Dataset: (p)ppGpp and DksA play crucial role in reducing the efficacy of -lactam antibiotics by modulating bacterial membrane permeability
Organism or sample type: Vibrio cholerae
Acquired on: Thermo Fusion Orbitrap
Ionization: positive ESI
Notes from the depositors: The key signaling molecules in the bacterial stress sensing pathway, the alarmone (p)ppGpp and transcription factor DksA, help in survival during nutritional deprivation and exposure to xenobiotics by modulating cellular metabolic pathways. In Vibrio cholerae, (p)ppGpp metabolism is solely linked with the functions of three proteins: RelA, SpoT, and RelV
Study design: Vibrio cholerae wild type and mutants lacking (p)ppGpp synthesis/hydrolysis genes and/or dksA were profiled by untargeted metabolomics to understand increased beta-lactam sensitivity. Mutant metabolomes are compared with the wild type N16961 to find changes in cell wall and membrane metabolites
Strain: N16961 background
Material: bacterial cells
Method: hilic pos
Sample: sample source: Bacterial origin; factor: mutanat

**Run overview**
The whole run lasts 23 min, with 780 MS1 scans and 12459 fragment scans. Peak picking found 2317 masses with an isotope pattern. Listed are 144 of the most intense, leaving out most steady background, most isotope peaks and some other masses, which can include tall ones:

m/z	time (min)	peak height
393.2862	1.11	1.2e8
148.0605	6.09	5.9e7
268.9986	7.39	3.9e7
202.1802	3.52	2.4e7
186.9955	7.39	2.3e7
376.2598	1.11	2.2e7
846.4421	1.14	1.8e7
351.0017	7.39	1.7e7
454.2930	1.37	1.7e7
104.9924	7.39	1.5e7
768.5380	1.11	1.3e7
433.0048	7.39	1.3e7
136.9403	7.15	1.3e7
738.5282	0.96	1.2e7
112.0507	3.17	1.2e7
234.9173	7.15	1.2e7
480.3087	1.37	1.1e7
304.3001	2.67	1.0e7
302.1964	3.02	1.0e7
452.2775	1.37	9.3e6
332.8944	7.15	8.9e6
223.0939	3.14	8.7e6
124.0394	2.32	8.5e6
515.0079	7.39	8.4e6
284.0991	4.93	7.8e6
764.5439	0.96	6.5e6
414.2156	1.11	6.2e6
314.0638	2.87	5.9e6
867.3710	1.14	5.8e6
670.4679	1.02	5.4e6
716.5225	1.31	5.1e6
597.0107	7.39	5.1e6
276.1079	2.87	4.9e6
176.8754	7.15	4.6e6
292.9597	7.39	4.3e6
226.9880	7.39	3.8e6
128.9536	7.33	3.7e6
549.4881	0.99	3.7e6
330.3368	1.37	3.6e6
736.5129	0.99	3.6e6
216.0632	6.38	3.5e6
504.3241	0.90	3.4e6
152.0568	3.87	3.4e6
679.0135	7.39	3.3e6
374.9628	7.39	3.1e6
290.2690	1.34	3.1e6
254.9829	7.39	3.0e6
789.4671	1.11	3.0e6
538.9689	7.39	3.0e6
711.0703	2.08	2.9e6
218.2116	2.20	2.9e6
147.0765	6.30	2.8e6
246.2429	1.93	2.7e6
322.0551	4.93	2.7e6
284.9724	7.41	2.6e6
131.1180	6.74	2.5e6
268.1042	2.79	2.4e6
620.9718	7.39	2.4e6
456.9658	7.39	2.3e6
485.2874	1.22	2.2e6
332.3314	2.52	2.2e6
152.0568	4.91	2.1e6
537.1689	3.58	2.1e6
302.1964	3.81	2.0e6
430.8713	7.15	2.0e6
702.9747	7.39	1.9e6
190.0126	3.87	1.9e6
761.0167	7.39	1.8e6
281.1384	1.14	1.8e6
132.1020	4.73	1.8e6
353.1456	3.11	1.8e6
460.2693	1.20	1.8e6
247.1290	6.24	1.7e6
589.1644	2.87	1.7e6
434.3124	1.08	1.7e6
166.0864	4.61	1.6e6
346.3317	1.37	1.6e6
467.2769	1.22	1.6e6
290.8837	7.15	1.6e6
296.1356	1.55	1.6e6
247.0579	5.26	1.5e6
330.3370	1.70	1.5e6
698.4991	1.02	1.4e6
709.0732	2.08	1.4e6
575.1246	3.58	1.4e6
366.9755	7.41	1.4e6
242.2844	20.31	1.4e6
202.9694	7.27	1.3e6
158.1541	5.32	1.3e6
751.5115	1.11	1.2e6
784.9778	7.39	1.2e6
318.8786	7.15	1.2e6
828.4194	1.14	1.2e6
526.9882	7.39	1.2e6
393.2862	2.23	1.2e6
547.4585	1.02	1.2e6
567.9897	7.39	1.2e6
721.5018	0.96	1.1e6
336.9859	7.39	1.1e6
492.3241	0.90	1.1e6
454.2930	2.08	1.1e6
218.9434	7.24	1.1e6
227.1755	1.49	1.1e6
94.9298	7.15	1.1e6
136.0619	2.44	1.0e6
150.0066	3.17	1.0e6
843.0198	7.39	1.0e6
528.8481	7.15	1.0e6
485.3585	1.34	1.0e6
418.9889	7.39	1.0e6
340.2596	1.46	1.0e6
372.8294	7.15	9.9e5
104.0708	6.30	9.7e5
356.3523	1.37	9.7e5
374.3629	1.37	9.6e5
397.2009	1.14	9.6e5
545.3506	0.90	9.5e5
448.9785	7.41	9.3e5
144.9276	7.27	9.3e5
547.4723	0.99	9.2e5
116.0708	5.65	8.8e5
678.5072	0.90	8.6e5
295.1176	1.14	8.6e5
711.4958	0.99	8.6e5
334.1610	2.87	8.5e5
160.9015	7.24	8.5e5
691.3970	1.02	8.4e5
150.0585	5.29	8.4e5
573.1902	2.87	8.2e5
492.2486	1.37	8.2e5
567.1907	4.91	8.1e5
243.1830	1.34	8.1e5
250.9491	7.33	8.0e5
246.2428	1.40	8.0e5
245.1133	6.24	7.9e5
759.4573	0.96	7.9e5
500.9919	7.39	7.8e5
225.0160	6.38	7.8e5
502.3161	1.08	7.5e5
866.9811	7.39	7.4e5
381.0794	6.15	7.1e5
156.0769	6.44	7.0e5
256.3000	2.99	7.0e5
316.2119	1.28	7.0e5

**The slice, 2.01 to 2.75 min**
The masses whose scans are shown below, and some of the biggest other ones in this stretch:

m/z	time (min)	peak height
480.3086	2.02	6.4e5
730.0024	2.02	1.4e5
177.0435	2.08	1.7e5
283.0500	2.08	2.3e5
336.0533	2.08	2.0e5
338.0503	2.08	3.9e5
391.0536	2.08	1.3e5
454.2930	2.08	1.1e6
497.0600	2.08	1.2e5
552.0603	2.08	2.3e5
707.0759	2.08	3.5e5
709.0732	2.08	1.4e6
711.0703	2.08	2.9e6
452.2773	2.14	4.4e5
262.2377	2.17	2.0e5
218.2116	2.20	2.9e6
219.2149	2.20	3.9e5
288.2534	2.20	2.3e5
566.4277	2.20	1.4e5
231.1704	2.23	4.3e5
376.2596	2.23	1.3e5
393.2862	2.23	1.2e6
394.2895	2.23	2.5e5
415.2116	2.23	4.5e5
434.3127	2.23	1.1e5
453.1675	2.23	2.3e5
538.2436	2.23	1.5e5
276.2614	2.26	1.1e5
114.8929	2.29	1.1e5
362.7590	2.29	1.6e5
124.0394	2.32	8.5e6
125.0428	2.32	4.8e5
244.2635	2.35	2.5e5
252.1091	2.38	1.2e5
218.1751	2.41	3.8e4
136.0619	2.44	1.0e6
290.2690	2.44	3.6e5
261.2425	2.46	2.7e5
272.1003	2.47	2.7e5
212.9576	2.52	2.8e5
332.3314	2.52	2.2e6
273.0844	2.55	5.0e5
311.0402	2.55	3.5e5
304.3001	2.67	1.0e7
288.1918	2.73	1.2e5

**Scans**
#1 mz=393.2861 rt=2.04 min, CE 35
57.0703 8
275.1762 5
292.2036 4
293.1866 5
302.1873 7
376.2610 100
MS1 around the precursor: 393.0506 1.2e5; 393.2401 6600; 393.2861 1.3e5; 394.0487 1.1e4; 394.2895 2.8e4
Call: Tentatively CC(C)(C)C(=O)Nc1cc(NC(=O)C(C)(C)C)cc(NC(=O)C(C)(C)C)c1 or a related isomer (C21H33N3O3, [M+NH4]+). (p = 0.51) Class: Benzene and substituted derivatives. The spectrum may be mixed.
Annotated peaks:
376.2610 C21H34N3O3+ (NH3 lost)
293.1866 C16H25N2O3+ (C5H12N2 lost)
292.2036 C16H26N3O2+ (C5H11NO lost)
275.1762 C16H23N2O2+ (C5H14N2O lost)
57.0703 C4H9+
Candidates for C21H33N3O3 [M+NH4]+, with the chance of each:
CC(C)(C)C(=O)Nc1cc(NC(=O)C(C)(C)C)cc(NC(=O)C(C)(C)C)c1 36%
none of these 64%

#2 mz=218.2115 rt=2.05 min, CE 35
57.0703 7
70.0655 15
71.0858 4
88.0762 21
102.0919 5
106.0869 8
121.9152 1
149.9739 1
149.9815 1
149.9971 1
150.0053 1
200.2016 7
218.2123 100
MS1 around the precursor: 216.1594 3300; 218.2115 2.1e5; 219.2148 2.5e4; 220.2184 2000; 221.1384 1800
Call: Tentatively 2-[2-hydroxyethyl(octyl)amino]ethanol, CCCCCCCCN(CCO)CCO (C12H27NO2, [M+H]+). (p = 0.59). Class: Organonitrogen compounds.
Annotated peaks:
218.2123 C12H28NO2+ (precursor)
200.2016 C12H26NO+ (H2O lost)
106.0869 C4H12NO2+ (C8H16 lost)
102.0919 C5H12NO+ (C7H16O lost)
88.0762 C4H10NO+ (C8H18O lost)
71.0858 C5H11+ (C7H17NO2 lost)
70.0655 C4H8N+
57.0703 C4H9+ (C8H19NO2 lost)
Candidates, with the chance of each:
2-[2-hydroxyethyl(octyl)amino]ethanol, CCCCCCCCN(CCO)CCO as [M+H]+ 59%
Dodecanoic acid, CCCCCCCCCCCC(=O)O as [M+NH4]+ 7%
none of these 34%

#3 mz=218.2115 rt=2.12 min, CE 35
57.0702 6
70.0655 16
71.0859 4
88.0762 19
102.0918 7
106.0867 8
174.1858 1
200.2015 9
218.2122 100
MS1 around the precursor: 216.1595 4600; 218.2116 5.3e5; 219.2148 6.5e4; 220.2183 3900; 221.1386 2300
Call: Tentatively 2-[2-hydroxyethyl(octyl)amino]ethanol, CCCCCCCCN(CCO)CCO (C12H27NO2, [M+H]+). (p = 0.60). Class: Organonitrogen compounds.
Annotated peaks:
218.2122 C12H28NO2+ (precursor)
200.2015 C12H26NO+ (H2O lost)
174.1858 C10H24NO+ (C2H4O lost)
106.0867 C4H12NO2+ (C8H16 lost)
102.0918 C5H12NO+ (C7H16O lost)
88.0762 C4H10NO+ (C8H18O lost)
71.0859 C5H11+ (C7H17NO2 lost)
70.0655 C4H8N+
57.0702 C4H9+ (C8H19NO2 lost)
Candidates, with the chance of each:
2-[2-hydroxyethyl(octyl)amino]ethanol, CCCCCCCCN(CCO)CCO as [M+H]+ 60%
Dodecanoic acid, CCCCCCCCCCCC(=O)O as [M+NH4]+ 7%
none of these 33%

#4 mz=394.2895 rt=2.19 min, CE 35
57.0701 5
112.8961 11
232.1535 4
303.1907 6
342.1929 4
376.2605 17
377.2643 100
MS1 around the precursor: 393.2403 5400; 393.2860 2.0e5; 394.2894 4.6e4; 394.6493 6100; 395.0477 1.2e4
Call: Best ion formula, uncertain: C21H37N4O3+. What was isolated is the M+1 isotope of that ion.

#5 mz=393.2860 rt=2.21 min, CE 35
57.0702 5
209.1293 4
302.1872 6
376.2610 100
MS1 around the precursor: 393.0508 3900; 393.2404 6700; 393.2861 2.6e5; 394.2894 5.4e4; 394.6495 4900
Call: Tentatively CC(C)(C)C(=O)Nc1cc(NC(=O)C(C)(C)C)cc(NC(=O)C(C)(C)C)c1 (C21H33N3O3, [M+NH4]+). (p = 0.65). Class: Benzene and substituted derivatives.
Annotated peaks:
376.2610 C21H34N3O3+ (NH3 lost)
209.1293 C11H17N2O2+ (C10H20N2O lost)
57.0702 C4H9+
Candidates for C21H33N3O3 [M+NH4]+, with the chance of each:
CC(C)(C)C(=O)Nc1cc(NC(=O)C(C)(C)C)cc(NC(=O)C(C)(C)C)c1 65%
N-[3,5-bis(2-methylbutanoylamino)phenyl]-2-methylbutanamide, CCC(C)C(=O)Nc1cc(NC(=O)C(C)CC)cc(NC(=O)C(C)CC)c1 5%
none of these 30%

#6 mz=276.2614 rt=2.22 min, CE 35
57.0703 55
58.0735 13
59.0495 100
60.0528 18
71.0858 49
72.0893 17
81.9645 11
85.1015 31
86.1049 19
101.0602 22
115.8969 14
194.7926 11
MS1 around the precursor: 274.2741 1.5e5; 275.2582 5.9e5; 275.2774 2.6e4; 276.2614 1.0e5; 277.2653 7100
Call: C16H35O3+; most likely C16H34O3 as [M+H]+. No structure assigned. What was isolated is the M+1 isotope of that ion. (p = 0.92)

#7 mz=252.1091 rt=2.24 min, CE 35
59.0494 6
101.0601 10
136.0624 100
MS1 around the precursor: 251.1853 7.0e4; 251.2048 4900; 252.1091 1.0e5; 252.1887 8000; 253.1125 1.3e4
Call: Tentatively Deoxyadenosine, Nc1ncnc2c1ncn2C1CC(O)C(CO)O1 (C10H13N5O3, [M+H]+). (p = 0.55).
Annotated peaks:
136.0624 C5H6N5+ (C5H8O3 lost)
101.0601 C5H9O2+ (C5H5N5O lost)
59.0494 C3H7O+ (C7H7N5O2 lost)
Candidates for C10H13N5O3 [M+H]+, with the chance of each:
Deoxyadenosine, Nc1ncnc2c1ncn2C1CC(O)C(CO)O1 55%
5'-deoxyadenosine, CC1OC(n2cnc3c(N)ncnc32)C(O)C1O 5%
none of these 40%

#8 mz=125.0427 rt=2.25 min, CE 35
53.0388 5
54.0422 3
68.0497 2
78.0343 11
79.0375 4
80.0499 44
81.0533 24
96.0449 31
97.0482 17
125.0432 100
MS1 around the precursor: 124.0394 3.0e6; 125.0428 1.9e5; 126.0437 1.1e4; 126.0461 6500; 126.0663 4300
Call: [M+H]+ of C6H5NO2, probably nicotinic acid, O=C(O)c1cccnc1. (p = 0.70) Class: Pyridines and derivatives. What was isolated is the M+1 isotope of that ion.

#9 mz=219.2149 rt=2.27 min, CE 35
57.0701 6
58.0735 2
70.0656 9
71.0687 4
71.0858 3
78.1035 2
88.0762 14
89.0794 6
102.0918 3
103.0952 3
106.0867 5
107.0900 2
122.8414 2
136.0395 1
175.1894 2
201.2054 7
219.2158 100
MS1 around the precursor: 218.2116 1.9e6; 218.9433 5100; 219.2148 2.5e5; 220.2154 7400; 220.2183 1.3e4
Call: Tentatively 2-[2-hydroxyethyl(octyl)amino]ethanol, CCCCCCCCN(CCO)CCO (C12H27NO2, [M+H]+). (p = 0.54) Class: Organonitrogen compounds. What was isolated is the M+1 isotope of that ion.

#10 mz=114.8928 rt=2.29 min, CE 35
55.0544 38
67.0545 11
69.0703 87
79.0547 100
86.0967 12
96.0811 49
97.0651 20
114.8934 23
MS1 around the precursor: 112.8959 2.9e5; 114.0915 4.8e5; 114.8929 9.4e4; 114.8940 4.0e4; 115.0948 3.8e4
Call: Unassigned.

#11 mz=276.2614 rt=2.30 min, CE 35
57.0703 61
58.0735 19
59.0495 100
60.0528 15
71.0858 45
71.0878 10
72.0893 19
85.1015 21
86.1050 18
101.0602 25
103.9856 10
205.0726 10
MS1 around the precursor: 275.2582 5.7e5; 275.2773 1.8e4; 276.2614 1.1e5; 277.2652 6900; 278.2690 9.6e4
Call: C16H35O3+; most likely C16H34O3 as [M+H]+. No structure assigned. What was isolated is the M+1 isotope of that ion. (p = 0.92)

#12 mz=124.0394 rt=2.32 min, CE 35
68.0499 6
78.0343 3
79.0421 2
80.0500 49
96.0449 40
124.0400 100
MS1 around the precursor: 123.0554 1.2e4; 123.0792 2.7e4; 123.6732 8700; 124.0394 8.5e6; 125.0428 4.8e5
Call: Ion formula C6H6NO2+; adduct and structure open. (p = 1.00). Class: Pyridines and derivatives.
Annotated peaks:
124.0400 C6H6NO2+ (precursor)
96.0449 C5H6NO+ (CO lost)
80.0500 C5H6N+ (CO2 lost)
78.0343 C5H4N+ (CH2O2 lost)
68.0499 C4H6N+ (C2O2 lost)

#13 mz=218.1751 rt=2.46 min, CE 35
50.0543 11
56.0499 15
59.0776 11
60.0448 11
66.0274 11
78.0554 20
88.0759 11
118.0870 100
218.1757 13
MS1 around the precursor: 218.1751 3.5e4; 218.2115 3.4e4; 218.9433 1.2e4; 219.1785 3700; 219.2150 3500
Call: C11H24NO3+; most likely C11H23NO3 as [M+H]+. No structure assigned. (p = 0.94).
Annotated peaks:
218.1757 C11H24NO3+ (precursor)
118.0870 C5H12NO2+ (C6H12O lost)
88.0759 C4H10NO+ (C7H14O2 lost)
78.0554 C2H8NO2+ (C9H16O lost)
60.0448 C2H6NO+ (C9H18O2 lost)
56.0499 C3H6N+ (C8H18O3 lost)
Candidates for C11H23NO3 [M+H]+, with the chance of each:
CC1(C)CC(O)CC(C)(C)N1CC(O)O (in silico) 15%
1-(2-hydroxyethoxy)-2,2,6,6-tetramethylpiperidin-4-ol, CC1(C)CC(O)CC(C)(C)N1OCCO 5%
none of these 80%

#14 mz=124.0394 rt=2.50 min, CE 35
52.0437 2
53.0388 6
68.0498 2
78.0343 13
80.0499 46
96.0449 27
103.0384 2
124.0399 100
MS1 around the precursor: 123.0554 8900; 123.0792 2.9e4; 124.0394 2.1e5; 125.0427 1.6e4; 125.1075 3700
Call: nicotinic acid, C6H5NO2, [M+H]+, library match (level 2). SMILES O=C(O)c1cccnc1 The spectrum does not separate it from Isonicotinic acid (O=C(O)c1ccncc1). Belongs to Pyridines and derivatives.
Annotated peaks:
124.0399 C6H6NO2+ (precursor)
96.0449 C5H6NO+ (CO lost)
80.0499 C5H6N+ (CO2 lost)
78.0343 C5H4N+ (CH2O2 lost)
68.0498 C4H6N+ (C2O2 lost)
53.0388 C4H5+ (C2HNO2 lost)

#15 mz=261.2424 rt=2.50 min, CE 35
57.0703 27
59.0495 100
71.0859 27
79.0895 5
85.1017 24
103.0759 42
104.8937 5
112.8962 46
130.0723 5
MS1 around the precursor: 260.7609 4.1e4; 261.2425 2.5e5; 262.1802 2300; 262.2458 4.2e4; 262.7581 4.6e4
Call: C15H33O3+; most likely C15H32O3 as [M+H]+. No structure assigned. (p = 0.97). Class: Organooxygen compounds.
Annotated peaks:
103.0759 C5H11O2+ (C10H22O lost)
85.1017 C6H13+ (C9H20O3 lost)
71.0859 C5H11+ (C10H22O3 lost)
59.0495 C3H7O+
57.0703 C4H9+
Candidates for C15H32O3 [M+H]+, with the chance of each:
1-[2-(2-methoxyethoxy)ethoxy]decane, CCCCCCCCCCOCCOCCOC 45%
none of these 55%

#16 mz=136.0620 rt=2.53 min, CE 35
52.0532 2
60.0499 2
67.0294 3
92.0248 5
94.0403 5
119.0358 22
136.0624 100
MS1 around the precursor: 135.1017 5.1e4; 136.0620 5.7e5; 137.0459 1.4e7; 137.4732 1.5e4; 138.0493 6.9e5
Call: Ion formula C5H6N5+; adduct and structure open. (p = 1.00). Class: Imidazopyrimidines.
Annotated peaks:
136.0624 C5H6N5+ (precursor)
119.0358 C5H3N4+ (NH3 lost)
94.0403 C4H4N3+ (CH2N2 lost)
92.0248 C4H2N3+ (CH4N2 lost)
67.0294 C3H3N2+ (C2H3N3 lost)

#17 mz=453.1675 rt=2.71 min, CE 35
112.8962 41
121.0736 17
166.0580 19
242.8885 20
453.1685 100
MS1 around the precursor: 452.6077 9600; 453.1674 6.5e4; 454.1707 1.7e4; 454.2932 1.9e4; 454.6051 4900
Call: Best ion formula, uncertain: C24H30KO6+. This ion alone may not settle the call.

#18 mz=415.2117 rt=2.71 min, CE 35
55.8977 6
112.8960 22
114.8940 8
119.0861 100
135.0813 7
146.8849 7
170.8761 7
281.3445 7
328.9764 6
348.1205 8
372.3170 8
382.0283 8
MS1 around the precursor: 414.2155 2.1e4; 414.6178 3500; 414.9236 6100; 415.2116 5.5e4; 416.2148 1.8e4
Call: Best ion formula, uncertain: C24H31O6+. (p = 0.79).
Annotated peaks:
135.0813 C9H11O+
119.0861 C9H11+
Candidates, with the chance of each:
CCc1ccc(C2OC3COC(c4ccc(CC)cc4)OC3C(C(O)CO)O2)cc1 as [M+H]+ 24%
Schizandrin, COc1cc2c(c(OC)c1OC)-c1c(cc(OC)c(OC)c1OC)CC(C)(O)C(C)C2 as [M+H-H2O]+ 20%
Dimethyldibenzylidene sorbitol, Cc1ccc(C2OC3COC(c4ccc(C)c(C)c4)OC3C(C(O)CO)O2)cc1C as [M+H]+ 16%
none of these 40%

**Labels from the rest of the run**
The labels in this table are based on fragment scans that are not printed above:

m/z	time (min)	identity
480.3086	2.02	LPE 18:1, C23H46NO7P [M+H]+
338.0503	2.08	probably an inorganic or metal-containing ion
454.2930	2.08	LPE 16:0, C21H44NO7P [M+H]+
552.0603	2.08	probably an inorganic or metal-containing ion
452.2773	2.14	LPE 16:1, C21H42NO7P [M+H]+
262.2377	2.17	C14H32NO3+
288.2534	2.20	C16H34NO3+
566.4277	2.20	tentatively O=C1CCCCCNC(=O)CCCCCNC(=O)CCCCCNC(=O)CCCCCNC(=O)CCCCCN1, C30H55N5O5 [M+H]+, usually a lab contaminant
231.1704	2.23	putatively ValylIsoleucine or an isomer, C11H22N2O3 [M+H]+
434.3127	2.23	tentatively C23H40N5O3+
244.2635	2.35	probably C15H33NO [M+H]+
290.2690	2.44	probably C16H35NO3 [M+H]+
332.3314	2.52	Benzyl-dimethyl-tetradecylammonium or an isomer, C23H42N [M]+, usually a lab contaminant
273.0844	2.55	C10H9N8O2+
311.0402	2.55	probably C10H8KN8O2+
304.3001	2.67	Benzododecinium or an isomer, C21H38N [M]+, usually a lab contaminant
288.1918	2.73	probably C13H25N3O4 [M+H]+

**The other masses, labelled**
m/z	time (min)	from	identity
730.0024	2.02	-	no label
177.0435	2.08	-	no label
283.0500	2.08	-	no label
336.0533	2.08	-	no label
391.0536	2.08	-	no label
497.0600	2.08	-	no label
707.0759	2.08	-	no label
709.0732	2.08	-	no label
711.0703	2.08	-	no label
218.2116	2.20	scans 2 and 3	tentatively 2-[2-hydroxyethyl(octyl)amino]ethanol, C12H27NO2 [M+H]+, usually a lab contaminant
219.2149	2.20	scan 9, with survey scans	probably an isotope peak of 218.2116
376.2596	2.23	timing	probably [M+H]+ of the molecule that gives 393.2862 (C21H33N3O3), usually a lab contaminant
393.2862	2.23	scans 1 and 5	tentatively CC(C)(C)C(=O)Nc1cc(NC(=O)C(C)(C)C)cc(NC(=O)C(C)(C)C)c1 or an isomer, C21H33N3O3 [M+NH4]+ (the spectrum may be mixed), usually a lab contaminant
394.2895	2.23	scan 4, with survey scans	probably an isotope peak of 393.2862
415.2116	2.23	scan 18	tentatively C24H31O6+
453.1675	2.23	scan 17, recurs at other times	tentatively C24H30KO6+ (perhaps background, or a peak's tail)
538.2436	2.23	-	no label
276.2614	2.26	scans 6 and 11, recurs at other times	perhaps an isotope peak of C16H35O3+ (perhaps background, or a peak's tail)
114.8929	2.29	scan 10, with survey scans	probably an isotope peak of 112.8959
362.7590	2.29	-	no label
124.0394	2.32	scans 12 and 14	putatively nicotinic acid or an isomer, C6H5NO2 [M+H]+
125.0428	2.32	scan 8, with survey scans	probably an isotope peak of 124.0394
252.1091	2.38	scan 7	tentatively Deoxyadenosine, C10H13N5O3 [M+H]+
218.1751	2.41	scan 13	probably C11H23NO3 [M+H]+
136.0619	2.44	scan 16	C5H6N5+
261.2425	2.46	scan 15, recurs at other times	probably C15H32O3 [M+H]+ (perhaps background, or a peak's tail)
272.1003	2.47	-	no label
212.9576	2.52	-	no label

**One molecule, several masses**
- At 2.23 min, 2 masses probably come from one molecule, tentatively CC(C)(C)C(=O)Nc1cc(NC(=O)C(C)(C)C)cc(NC(=O)C(C)(C)C)c1 or an isomer (C21H33N3O3), usually a lab contaminant: 393.2862 [M+NH4]+ and 376.2596 [M+H]+.